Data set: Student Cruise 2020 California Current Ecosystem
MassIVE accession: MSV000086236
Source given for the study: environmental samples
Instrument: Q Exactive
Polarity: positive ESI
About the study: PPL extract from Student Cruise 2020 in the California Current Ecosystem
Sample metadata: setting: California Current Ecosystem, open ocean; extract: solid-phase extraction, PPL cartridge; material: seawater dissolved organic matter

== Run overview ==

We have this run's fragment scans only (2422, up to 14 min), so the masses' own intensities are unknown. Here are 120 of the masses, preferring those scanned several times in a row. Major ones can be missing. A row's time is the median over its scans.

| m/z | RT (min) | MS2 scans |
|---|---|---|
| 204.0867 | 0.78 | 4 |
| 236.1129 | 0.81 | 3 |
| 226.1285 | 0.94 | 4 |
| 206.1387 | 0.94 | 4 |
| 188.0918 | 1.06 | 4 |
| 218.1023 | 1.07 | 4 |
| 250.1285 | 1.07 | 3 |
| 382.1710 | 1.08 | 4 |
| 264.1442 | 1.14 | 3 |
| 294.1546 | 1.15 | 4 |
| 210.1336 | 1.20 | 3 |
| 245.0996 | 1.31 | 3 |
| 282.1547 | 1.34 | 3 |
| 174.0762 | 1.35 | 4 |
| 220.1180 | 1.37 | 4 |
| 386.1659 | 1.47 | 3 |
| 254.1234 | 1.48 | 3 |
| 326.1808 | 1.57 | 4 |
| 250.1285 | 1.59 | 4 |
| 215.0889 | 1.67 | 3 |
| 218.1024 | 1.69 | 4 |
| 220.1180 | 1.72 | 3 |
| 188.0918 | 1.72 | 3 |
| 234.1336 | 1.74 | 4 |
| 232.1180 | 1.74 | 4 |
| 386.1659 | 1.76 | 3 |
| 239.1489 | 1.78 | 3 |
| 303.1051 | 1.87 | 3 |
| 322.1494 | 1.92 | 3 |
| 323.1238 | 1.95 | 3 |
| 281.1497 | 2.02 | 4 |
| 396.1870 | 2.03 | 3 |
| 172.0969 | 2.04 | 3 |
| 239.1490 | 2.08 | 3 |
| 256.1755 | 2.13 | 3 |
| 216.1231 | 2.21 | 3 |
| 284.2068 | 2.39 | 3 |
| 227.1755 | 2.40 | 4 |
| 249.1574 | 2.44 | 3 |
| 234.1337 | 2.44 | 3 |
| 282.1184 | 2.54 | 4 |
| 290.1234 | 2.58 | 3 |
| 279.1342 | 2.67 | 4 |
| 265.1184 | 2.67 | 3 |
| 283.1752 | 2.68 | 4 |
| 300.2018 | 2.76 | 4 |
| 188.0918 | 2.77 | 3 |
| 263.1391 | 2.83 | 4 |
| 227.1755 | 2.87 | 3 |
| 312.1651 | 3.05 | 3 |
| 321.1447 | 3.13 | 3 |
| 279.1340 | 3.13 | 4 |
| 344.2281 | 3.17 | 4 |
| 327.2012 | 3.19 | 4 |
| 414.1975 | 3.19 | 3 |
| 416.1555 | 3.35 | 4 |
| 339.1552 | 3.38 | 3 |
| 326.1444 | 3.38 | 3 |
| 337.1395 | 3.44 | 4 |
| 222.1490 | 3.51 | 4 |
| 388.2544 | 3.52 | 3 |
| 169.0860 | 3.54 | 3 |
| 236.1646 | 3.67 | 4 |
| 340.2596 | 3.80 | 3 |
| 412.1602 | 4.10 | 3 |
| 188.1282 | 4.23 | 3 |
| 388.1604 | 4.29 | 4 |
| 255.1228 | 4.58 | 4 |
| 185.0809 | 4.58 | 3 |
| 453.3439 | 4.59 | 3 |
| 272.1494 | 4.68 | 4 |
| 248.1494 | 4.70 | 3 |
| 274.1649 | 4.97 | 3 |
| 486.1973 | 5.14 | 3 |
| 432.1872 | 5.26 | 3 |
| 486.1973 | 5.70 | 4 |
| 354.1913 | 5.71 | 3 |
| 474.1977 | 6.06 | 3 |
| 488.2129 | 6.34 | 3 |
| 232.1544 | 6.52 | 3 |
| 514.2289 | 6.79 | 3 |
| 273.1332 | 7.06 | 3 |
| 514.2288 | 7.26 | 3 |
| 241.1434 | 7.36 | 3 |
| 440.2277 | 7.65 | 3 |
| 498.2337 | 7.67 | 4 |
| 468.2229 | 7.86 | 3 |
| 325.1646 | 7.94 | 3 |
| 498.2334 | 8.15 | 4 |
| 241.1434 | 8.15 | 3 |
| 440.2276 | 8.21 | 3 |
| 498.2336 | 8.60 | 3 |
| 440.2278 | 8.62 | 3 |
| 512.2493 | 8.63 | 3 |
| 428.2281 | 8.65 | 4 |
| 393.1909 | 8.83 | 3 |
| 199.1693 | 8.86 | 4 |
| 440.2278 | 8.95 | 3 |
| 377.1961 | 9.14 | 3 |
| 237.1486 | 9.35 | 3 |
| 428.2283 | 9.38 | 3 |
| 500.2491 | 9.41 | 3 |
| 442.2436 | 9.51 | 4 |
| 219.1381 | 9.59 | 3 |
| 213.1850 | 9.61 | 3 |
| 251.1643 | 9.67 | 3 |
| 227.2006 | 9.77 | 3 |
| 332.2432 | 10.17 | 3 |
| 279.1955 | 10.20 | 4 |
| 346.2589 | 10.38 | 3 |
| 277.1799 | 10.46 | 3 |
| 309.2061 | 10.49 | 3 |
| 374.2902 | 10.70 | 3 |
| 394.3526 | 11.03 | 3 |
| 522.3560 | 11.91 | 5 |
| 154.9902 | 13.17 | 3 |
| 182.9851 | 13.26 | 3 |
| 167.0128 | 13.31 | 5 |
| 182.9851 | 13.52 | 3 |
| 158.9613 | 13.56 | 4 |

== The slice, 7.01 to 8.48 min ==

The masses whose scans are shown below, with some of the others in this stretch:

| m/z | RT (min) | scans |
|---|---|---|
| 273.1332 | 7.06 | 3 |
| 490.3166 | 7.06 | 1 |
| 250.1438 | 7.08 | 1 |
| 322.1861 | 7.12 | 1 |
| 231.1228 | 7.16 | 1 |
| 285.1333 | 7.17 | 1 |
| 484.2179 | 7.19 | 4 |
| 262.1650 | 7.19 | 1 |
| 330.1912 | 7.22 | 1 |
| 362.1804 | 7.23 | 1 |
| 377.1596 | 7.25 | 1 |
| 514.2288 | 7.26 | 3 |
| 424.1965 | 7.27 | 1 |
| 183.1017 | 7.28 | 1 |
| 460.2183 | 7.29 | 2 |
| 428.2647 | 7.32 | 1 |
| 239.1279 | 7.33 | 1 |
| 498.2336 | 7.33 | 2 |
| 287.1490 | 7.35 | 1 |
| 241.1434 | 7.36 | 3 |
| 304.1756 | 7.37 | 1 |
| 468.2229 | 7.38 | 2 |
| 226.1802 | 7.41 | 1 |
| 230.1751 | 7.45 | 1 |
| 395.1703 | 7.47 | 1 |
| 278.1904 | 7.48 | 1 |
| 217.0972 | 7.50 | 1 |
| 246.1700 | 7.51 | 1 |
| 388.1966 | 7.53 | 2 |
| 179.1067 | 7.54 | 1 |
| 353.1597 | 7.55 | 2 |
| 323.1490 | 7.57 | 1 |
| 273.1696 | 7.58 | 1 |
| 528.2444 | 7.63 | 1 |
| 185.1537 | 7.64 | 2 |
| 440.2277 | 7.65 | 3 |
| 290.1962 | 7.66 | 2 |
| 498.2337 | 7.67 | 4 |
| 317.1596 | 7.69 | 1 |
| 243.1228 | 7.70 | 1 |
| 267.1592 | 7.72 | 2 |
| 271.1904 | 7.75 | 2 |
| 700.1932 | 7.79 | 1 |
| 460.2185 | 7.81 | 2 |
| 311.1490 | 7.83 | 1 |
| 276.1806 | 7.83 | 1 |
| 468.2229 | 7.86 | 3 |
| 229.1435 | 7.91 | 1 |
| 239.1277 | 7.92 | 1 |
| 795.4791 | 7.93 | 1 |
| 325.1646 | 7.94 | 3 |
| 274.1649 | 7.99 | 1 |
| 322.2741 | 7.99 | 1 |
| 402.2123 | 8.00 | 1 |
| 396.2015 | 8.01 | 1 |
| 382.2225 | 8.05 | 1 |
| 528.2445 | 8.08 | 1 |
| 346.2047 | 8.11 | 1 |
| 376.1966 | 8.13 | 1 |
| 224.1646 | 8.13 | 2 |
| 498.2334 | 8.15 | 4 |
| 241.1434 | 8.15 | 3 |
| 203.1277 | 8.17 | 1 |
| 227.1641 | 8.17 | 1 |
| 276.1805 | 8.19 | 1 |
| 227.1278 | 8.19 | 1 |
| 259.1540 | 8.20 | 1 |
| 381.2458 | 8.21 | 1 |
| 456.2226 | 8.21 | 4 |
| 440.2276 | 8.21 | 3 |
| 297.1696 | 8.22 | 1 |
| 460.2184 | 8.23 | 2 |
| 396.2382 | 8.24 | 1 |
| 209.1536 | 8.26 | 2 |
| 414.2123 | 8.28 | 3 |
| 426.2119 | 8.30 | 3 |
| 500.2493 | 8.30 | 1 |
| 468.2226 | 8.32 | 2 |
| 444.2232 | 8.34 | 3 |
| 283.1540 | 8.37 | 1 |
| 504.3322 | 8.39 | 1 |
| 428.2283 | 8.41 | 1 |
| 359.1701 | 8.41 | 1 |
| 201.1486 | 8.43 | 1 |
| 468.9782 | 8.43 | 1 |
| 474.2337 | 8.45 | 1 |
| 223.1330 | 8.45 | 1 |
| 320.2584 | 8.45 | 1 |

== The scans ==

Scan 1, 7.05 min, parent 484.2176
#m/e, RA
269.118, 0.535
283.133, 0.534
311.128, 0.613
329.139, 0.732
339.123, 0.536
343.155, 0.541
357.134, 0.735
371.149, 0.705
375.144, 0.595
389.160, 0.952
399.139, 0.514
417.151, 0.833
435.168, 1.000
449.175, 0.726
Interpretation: Ion C23H34NO10+, likely [M+NH4]+ of C23H30O10; structure open.

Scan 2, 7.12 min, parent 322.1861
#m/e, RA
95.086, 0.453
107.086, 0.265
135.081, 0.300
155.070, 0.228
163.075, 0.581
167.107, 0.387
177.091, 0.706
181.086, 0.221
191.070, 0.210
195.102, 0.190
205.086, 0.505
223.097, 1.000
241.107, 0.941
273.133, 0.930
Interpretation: Ion C14H28NO7+, likely [M+NH4]+ of C14H24O7; structure open.

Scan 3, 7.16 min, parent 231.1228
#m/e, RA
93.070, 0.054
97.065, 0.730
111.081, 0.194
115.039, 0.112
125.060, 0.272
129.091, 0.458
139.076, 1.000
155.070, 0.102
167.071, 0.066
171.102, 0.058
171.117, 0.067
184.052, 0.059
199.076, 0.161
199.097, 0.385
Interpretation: Ion C11H19O5+, likely [M+H]+ of C11H18O5; structure open.

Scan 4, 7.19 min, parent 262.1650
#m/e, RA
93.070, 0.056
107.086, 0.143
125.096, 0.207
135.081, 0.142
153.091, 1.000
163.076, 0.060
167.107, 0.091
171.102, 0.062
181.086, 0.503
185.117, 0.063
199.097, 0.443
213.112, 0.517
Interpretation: Ion C12H24NO5+, likely [M+NH4]+ of C12H20O5; structure open.
Possible structures for C12H20O5 [M+NH4]+ (probability): dimethyl 4-oxodecanedioate, COC(=O)CCCCCC(=O)CCC(=O)OC (0.42); dimethyl 5-oxodecanedioate, COC(=O)CCCCC(=O)CCCC(=O)OC (0.04); something else (0.54)

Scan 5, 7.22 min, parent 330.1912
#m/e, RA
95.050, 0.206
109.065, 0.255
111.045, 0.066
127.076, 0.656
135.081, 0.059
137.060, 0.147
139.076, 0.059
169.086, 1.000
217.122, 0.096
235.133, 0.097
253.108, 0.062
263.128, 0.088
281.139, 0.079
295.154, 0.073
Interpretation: Ion C16H28NO6+, likely [M+NH4]+ of C16H24O6; structure open.

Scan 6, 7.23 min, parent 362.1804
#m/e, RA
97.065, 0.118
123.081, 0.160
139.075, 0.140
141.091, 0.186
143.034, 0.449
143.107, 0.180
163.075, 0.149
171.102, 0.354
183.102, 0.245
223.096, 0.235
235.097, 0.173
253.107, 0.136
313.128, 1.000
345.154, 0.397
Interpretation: Losses from the precursor: NH3 to 345.154. Fragments with one fitting formula: 171.102 C9H15O3+, 143.107 C8H15O2+, 143.034 C6H7O4+, 141.091 C8H13O2+, 123.081 C8H11O+.

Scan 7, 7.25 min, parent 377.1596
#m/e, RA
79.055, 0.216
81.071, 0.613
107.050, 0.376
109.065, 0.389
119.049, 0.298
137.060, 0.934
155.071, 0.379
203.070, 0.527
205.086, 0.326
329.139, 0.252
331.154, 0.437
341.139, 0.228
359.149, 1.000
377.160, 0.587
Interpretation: Ion formula C20H25O7+; adduct and structure open. May be an in-source fragment.

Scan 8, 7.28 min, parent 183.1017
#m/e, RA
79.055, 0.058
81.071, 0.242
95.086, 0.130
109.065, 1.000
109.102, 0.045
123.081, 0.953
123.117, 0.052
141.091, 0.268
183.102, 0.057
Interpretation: Ion formula C10H15O3+; adduct and structure open.

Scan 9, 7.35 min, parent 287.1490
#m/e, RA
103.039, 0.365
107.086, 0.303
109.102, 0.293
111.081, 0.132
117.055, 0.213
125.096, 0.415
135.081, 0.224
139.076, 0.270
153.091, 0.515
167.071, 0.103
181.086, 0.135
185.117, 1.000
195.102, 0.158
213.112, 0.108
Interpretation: Ion formula C14H23O6+; adduct and structure open.

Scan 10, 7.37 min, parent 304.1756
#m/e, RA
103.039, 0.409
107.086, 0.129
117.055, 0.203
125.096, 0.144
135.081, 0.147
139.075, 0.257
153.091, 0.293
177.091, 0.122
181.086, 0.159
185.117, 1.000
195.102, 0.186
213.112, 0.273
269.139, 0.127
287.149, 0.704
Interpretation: Ion C14H26NO6+, likely [M+NH4]+ of C14H22O6; structure open.

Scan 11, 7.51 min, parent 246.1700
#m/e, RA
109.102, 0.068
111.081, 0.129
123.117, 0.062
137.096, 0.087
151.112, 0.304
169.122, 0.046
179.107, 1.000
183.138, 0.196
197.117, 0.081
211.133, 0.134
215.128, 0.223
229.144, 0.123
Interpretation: Ion formula C12H24NO4+; adduct and structure open.

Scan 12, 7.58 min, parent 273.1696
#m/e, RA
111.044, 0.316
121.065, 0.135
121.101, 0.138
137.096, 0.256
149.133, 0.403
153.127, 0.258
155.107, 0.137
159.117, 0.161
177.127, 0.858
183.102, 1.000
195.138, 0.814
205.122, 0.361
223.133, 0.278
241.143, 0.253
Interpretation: Ion C14H25O5+, likely [M+H]+ of C14H24O5; structure open.

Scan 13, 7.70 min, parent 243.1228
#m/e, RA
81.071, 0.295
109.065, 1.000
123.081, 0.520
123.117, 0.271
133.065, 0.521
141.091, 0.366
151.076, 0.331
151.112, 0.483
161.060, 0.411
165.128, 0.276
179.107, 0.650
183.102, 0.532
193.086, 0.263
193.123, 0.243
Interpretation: Ion formula C12H19O5+; adduct and structure open.

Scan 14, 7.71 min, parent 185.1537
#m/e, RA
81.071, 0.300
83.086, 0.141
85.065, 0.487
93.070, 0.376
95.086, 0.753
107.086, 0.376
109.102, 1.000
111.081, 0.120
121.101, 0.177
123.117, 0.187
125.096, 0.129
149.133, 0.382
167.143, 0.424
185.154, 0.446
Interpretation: Ion C11H21O2+, likely [M+H]+ of C11H20O2; structure open.

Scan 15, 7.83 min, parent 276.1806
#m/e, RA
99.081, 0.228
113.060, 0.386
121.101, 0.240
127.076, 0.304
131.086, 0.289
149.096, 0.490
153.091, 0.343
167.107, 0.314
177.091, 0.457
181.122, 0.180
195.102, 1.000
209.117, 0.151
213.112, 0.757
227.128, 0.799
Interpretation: Ion formula C13H26NO5+; adduct and structure open.

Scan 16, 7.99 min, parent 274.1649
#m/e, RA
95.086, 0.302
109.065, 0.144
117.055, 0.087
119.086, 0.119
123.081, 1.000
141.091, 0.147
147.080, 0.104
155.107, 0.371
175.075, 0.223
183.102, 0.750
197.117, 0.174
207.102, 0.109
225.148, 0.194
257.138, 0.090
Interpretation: Ion formula C13H24NO5+; adduct and structure open.

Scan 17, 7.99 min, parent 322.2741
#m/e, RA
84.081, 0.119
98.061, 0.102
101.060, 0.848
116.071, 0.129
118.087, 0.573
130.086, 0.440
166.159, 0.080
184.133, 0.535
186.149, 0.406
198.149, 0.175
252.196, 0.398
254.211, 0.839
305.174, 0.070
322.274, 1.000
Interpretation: Ion C20H36NO2+, likely [M+H]+ of C20H35NO2; structure open.

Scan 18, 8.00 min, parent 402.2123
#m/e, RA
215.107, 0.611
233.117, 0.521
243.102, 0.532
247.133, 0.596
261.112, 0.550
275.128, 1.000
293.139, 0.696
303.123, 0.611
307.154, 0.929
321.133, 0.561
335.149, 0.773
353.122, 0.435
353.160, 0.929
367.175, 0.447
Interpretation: Ion formula C19H32NO8+; adduct and structure open.

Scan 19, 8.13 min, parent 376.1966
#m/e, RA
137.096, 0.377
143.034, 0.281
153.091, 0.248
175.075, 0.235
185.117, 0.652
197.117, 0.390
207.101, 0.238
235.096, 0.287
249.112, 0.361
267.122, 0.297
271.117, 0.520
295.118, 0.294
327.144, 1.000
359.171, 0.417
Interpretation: Ion C17H30NO8+, likely [M+NH4]+ of C17H26O8; structure open.

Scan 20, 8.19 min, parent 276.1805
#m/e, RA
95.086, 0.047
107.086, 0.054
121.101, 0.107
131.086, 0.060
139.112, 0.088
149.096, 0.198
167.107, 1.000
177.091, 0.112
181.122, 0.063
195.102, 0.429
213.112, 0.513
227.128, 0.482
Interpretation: Ion formula C13H26NO5+; adduct and structure open.

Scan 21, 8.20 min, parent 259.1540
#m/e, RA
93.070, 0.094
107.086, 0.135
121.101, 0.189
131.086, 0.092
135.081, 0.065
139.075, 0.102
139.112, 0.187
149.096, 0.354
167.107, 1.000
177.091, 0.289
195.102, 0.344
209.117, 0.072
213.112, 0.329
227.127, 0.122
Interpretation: Losses from the precursor: CH4O to 227.127, C2H6O to 213.112. [M+H]+ of C13H22O5; a weak lead is dimethyl 4-oxoundecanedioate, COC(=O)CCCCCCC(=O)CCC(=O)OC or something close to it.
Possible structures for C13H22O5 [M+H]+ (probability): dimethyl 4-oxoundecanedioate, COC(=O)CCCCCCC(=O)CCC(=O)OC (0.14); something else (0.86)

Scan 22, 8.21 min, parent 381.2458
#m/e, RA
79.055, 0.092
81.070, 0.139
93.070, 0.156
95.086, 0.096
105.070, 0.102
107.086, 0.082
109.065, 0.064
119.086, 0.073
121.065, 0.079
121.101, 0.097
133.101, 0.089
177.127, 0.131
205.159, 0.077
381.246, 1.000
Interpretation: Precursor ion composition C22H37O3S+; no structure assigned.

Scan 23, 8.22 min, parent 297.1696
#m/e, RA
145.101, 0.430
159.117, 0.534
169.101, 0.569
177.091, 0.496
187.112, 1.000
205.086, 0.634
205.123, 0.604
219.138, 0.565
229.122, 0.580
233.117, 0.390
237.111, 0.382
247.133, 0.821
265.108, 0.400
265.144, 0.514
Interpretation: Ion C16H25O5+, likely [M+H]+ of C16H24O5; structure open.

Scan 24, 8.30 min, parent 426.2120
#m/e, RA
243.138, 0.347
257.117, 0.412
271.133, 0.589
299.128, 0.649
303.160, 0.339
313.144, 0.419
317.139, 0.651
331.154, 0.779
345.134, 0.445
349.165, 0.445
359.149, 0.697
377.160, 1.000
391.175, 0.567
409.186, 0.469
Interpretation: Ion formula C21H32NO8+; adduct and structure open.

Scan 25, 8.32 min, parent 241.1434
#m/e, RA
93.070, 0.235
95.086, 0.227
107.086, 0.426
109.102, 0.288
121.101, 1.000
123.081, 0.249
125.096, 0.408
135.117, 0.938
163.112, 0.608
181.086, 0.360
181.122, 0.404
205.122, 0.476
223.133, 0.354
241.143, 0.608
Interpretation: Ion C13H21O4+, likely [M+H]+ of C13H20O4; structure open.

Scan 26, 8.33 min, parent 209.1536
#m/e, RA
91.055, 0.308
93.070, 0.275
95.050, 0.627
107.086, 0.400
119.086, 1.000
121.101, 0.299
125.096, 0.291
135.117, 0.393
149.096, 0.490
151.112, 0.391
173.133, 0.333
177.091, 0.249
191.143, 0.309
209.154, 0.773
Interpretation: Ion formula C13H21O2+; adduct and structure open.

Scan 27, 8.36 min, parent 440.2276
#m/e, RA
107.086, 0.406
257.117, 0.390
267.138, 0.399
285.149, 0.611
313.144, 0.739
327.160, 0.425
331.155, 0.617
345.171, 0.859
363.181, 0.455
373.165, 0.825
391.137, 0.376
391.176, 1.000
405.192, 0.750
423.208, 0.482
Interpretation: Ion C22H34NO8+, likely [M+NH4]+ of C22H30O8; structure open.

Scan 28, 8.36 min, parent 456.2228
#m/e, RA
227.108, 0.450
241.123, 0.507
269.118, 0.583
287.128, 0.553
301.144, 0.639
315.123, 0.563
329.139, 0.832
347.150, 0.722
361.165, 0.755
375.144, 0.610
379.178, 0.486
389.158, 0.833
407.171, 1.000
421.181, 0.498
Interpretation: Ion C22H34NO9+, likely [M+NH4]+ of C22H30O9; structure open.

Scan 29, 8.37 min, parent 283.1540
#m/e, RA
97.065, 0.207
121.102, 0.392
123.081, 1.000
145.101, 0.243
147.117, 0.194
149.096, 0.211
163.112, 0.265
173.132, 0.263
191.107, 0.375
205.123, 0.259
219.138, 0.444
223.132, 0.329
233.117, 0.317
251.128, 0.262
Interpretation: Ion C15H23O5+, likely [M+H]+ of C15H22O5; structure open.

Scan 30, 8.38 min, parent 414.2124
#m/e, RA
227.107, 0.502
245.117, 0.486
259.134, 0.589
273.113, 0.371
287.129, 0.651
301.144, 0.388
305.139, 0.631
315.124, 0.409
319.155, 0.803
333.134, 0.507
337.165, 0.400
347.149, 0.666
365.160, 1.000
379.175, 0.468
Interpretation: Ion C20H32NO8+, likely [M+NH4]+ of C20H28O8; structure open.

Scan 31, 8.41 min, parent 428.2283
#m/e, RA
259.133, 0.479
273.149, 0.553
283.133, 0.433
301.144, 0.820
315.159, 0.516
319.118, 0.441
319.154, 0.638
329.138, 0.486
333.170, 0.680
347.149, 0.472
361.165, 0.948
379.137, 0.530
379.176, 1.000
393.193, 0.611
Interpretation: Ion C21H34NO8+, likely [M+NH4]+ of C21H30O8; structure open.

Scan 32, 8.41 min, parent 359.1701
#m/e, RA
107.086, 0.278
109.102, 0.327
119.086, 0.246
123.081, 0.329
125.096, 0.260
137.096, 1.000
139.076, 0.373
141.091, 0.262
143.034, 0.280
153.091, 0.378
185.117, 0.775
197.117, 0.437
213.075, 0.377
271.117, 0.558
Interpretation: Losses from the precursor: C6H10O5 to 197.117. Ion C17H27O8+, likely [M+H]+ of C17H26O8; structure open.

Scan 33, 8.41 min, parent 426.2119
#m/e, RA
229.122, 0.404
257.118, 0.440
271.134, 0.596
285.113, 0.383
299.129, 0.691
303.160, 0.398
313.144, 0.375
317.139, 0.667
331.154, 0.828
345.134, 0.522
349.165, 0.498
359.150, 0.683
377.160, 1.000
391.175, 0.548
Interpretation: Ion C21H32NO8+, likely [M+NH4]+ of C21H28O8; structure open.

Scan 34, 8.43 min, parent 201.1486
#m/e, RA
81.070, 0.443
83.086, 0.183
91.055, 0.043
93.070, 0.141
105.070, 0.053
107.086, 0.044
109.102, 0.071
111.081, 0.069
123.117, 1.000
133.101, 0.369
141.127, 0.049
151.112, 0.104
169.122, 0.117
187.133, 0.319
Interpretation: Ion formula C11H21O3+; adduct and structure open.

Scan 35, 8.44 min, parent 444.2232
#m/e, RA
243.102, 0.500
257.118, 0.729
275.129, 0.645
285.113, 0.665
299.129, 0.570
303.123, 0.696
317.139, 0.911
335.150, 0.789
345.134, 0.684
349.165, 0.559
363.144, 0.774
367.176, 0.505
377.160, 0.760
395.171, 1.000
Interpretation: Ion formula C21H34NO9+; adduct and structure open.

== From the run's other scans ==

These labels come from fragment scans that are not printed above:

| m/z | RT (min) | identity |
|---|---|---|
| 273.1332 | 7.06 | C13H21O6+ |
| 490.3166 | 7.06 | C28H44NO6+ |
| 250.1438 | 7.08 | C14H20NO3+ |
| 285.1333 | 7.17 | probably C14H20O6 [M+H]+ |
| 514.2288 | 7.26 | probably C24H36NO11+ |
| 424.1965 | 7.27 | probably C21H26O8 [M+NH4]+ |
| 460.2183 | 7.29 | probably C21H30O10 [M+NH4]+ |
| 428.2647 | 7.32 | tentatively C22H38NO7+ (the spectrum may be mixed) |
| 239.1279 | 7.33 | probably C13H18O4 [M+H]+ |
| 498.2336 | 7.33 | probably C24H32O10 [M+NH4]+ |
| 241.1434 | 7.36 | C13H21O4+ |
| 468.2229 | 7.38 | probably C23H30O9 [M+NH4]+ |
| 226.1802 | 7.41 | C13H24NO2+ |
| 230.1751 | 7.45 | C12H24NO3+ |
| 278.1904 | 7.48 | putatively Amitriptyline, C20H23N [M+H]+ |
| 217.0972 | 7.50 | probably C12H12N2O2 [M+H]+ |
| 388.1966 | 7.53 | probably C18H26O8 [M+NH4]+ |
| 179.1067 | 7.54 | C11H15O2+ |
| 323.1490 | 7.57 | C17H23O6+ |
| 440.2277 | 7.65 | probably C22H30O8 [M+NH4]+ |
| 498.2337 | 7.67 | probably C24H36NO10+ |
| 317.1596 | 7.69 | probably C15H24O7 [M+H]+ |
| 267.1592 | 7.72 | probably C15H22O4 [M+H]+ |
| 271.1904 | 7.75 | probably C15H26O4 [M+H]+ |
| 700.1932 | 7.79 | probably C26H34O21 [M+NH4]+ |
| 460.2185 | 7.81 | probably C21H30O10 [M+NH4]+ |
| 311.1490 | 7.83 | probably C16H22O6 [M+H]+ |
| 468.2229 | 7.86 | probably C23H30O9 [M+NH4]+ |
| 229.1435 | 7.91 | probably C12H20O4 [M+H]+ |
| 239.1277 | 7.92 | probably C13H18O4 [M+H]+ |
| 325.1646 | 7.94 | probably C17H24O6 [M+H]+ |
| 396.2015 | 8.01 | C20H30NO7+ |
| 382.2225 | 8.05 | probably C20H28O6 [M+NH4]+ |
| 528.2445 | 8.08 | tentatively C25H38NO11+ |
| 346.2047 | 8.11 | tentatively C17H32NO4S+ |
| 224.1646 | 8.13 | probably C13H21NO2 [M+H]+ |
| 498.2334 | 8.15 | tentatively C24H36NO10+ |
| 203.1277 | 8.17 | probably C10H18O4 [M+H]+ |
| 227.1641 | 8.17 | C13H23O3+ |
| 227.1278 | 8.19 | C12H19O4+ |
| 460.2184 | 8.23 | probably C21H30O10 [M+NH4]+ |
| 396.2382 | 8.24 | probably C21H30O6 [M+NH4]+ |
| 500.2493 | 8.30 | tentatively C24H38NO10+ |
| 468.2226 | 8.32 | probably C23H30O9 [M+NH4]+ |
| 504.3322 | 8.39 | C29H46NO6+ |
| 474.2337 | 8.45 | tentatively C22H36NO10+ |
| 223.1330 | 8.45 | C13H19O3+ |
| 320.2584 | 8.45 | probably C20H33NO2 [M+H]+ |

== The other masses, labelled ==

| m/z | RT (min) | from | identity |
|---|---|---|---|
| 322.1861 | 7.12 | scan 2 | probably C14H24O7 [M+NH4]+ |
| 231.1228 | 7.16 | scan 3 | probably C11H18O5 [M+H]+ |
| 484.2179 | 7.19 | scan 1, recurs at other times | probably C23H30O10 [M+NH4]+ (perhaps background, or a peak's tail) |
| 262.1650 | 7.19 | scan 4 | probably C12H20O5 [M+NH4]+ |
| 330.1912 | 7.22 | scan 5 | probably C16H24O6 [M+NH4]+ |
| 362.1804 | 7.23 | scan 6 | unassigned |
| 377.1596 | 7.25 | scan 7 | C20H25O7+ |
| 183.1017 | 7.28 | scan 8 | C10H15O3+ |
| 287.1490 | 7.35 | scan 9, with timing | probably [M+H]+ of the molecule that gives 304.1756 (C14H22O6) |
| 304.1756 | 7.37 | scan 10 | probably C14H22O6 [M+NH4]+ |
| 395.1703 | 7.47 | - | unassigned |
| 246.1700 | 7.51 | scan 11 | C12H24NO4+ |
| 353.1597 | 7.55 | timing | probably [M+H-H2O]+ of the molecule that gives 388.1966 (C18H26O8) |
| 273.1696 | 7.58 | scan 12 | probably C14H24O5 [M+H]+ |
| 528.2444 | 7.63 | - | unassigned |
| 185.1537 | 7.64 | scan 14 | probably C11H20O2 [M+H]+ |
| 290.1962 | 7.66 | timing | probably [M+NH4]+ of the molecule that gives 273.1696 (C14H24O5) |
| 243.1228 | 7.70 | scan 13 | C12H19O5+ |
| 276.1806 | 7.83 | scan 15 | C13H26NO5+ |
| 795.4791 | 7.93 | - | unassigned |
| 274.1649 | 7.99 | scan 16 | C13H24NO5+ |
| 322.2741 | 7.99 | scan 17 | probably C20H35NO2 [M+H]+ |
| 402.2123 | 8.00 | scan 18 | C19H32NO8+ |
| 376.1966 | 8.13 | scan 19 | probably C17H26O8 [M+NH4]+ |
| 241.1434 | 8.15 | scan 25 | probably C13H20O4 [M+H]+ |
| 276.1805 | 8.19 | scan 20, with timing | probably [M+NH4]+ of the molecule that gives 259.1540 (tentatively dimethyl 4-oxoundecanedioate or an isomer) |
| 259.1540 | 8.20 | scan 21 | tentatively dimethyl 4-oxoundecanedioate or an isomer, C13H22O5 [M+H]+ |
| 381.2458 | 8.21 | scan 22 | C22H37O3S+ |
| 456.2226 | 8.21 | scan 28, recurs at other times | probably C22H30O9 [M+NH4]+ (perhaps background, or a peak's tail) |
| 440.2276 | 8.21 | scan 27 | probably C22H30O8 [M+NH4]+ |
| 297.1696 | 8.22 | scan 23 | probably C16H24O5 [M+H]+ |
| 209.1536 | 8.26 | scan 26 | C13H21O2+ |
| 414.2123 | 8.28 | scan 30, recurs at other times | probably C20H28O8 [M+NH4]+ (perhaps background, or a peak's tail) |
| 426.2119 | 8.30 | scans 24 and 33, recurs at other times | probably C21H28O8 [M+NH4]+ (perhaps background, or a peak's tail) |
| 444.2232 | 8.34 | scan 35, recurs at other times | C21H34NO9+ (perhaps background, or a peak's tail) |
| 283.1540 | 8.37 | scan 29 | probably C15H22O5 [M+H]+ |
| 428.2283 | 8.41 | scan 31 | probably C21H30O8 [M+NH4]+ |
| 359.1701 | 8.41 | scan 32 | probably C17H26O8 [M+H]+ |
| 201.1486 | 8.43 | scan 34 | C11H21O3+ |
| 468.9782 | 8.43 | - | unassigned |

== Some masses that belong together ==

- At 7.37 min, 2 masses probably come from one molecule, C14H22O6: 304.1756 [M+NH4]+ and 287.1490 [M+H]+.
- At 7.53 min, 2 masses probably come from one molecule, C18H26O8: 388.1966 [M+NH4]+ and 353.1597 [M+H-H2O]+.
- At 7.58 min, 2 masses probably come from one molecule, C14H24O5: 273.1696 [M+H]+ and 290.1962 [M+NH4]+.
- At 8.20 min, 2 masses probably come from one molecule, tentatively dimethyl 4-oxoundecanedioate or an isomer (C13H22O5): 259.1540 [M+H]+ and 276.1805 [M+NH4]+.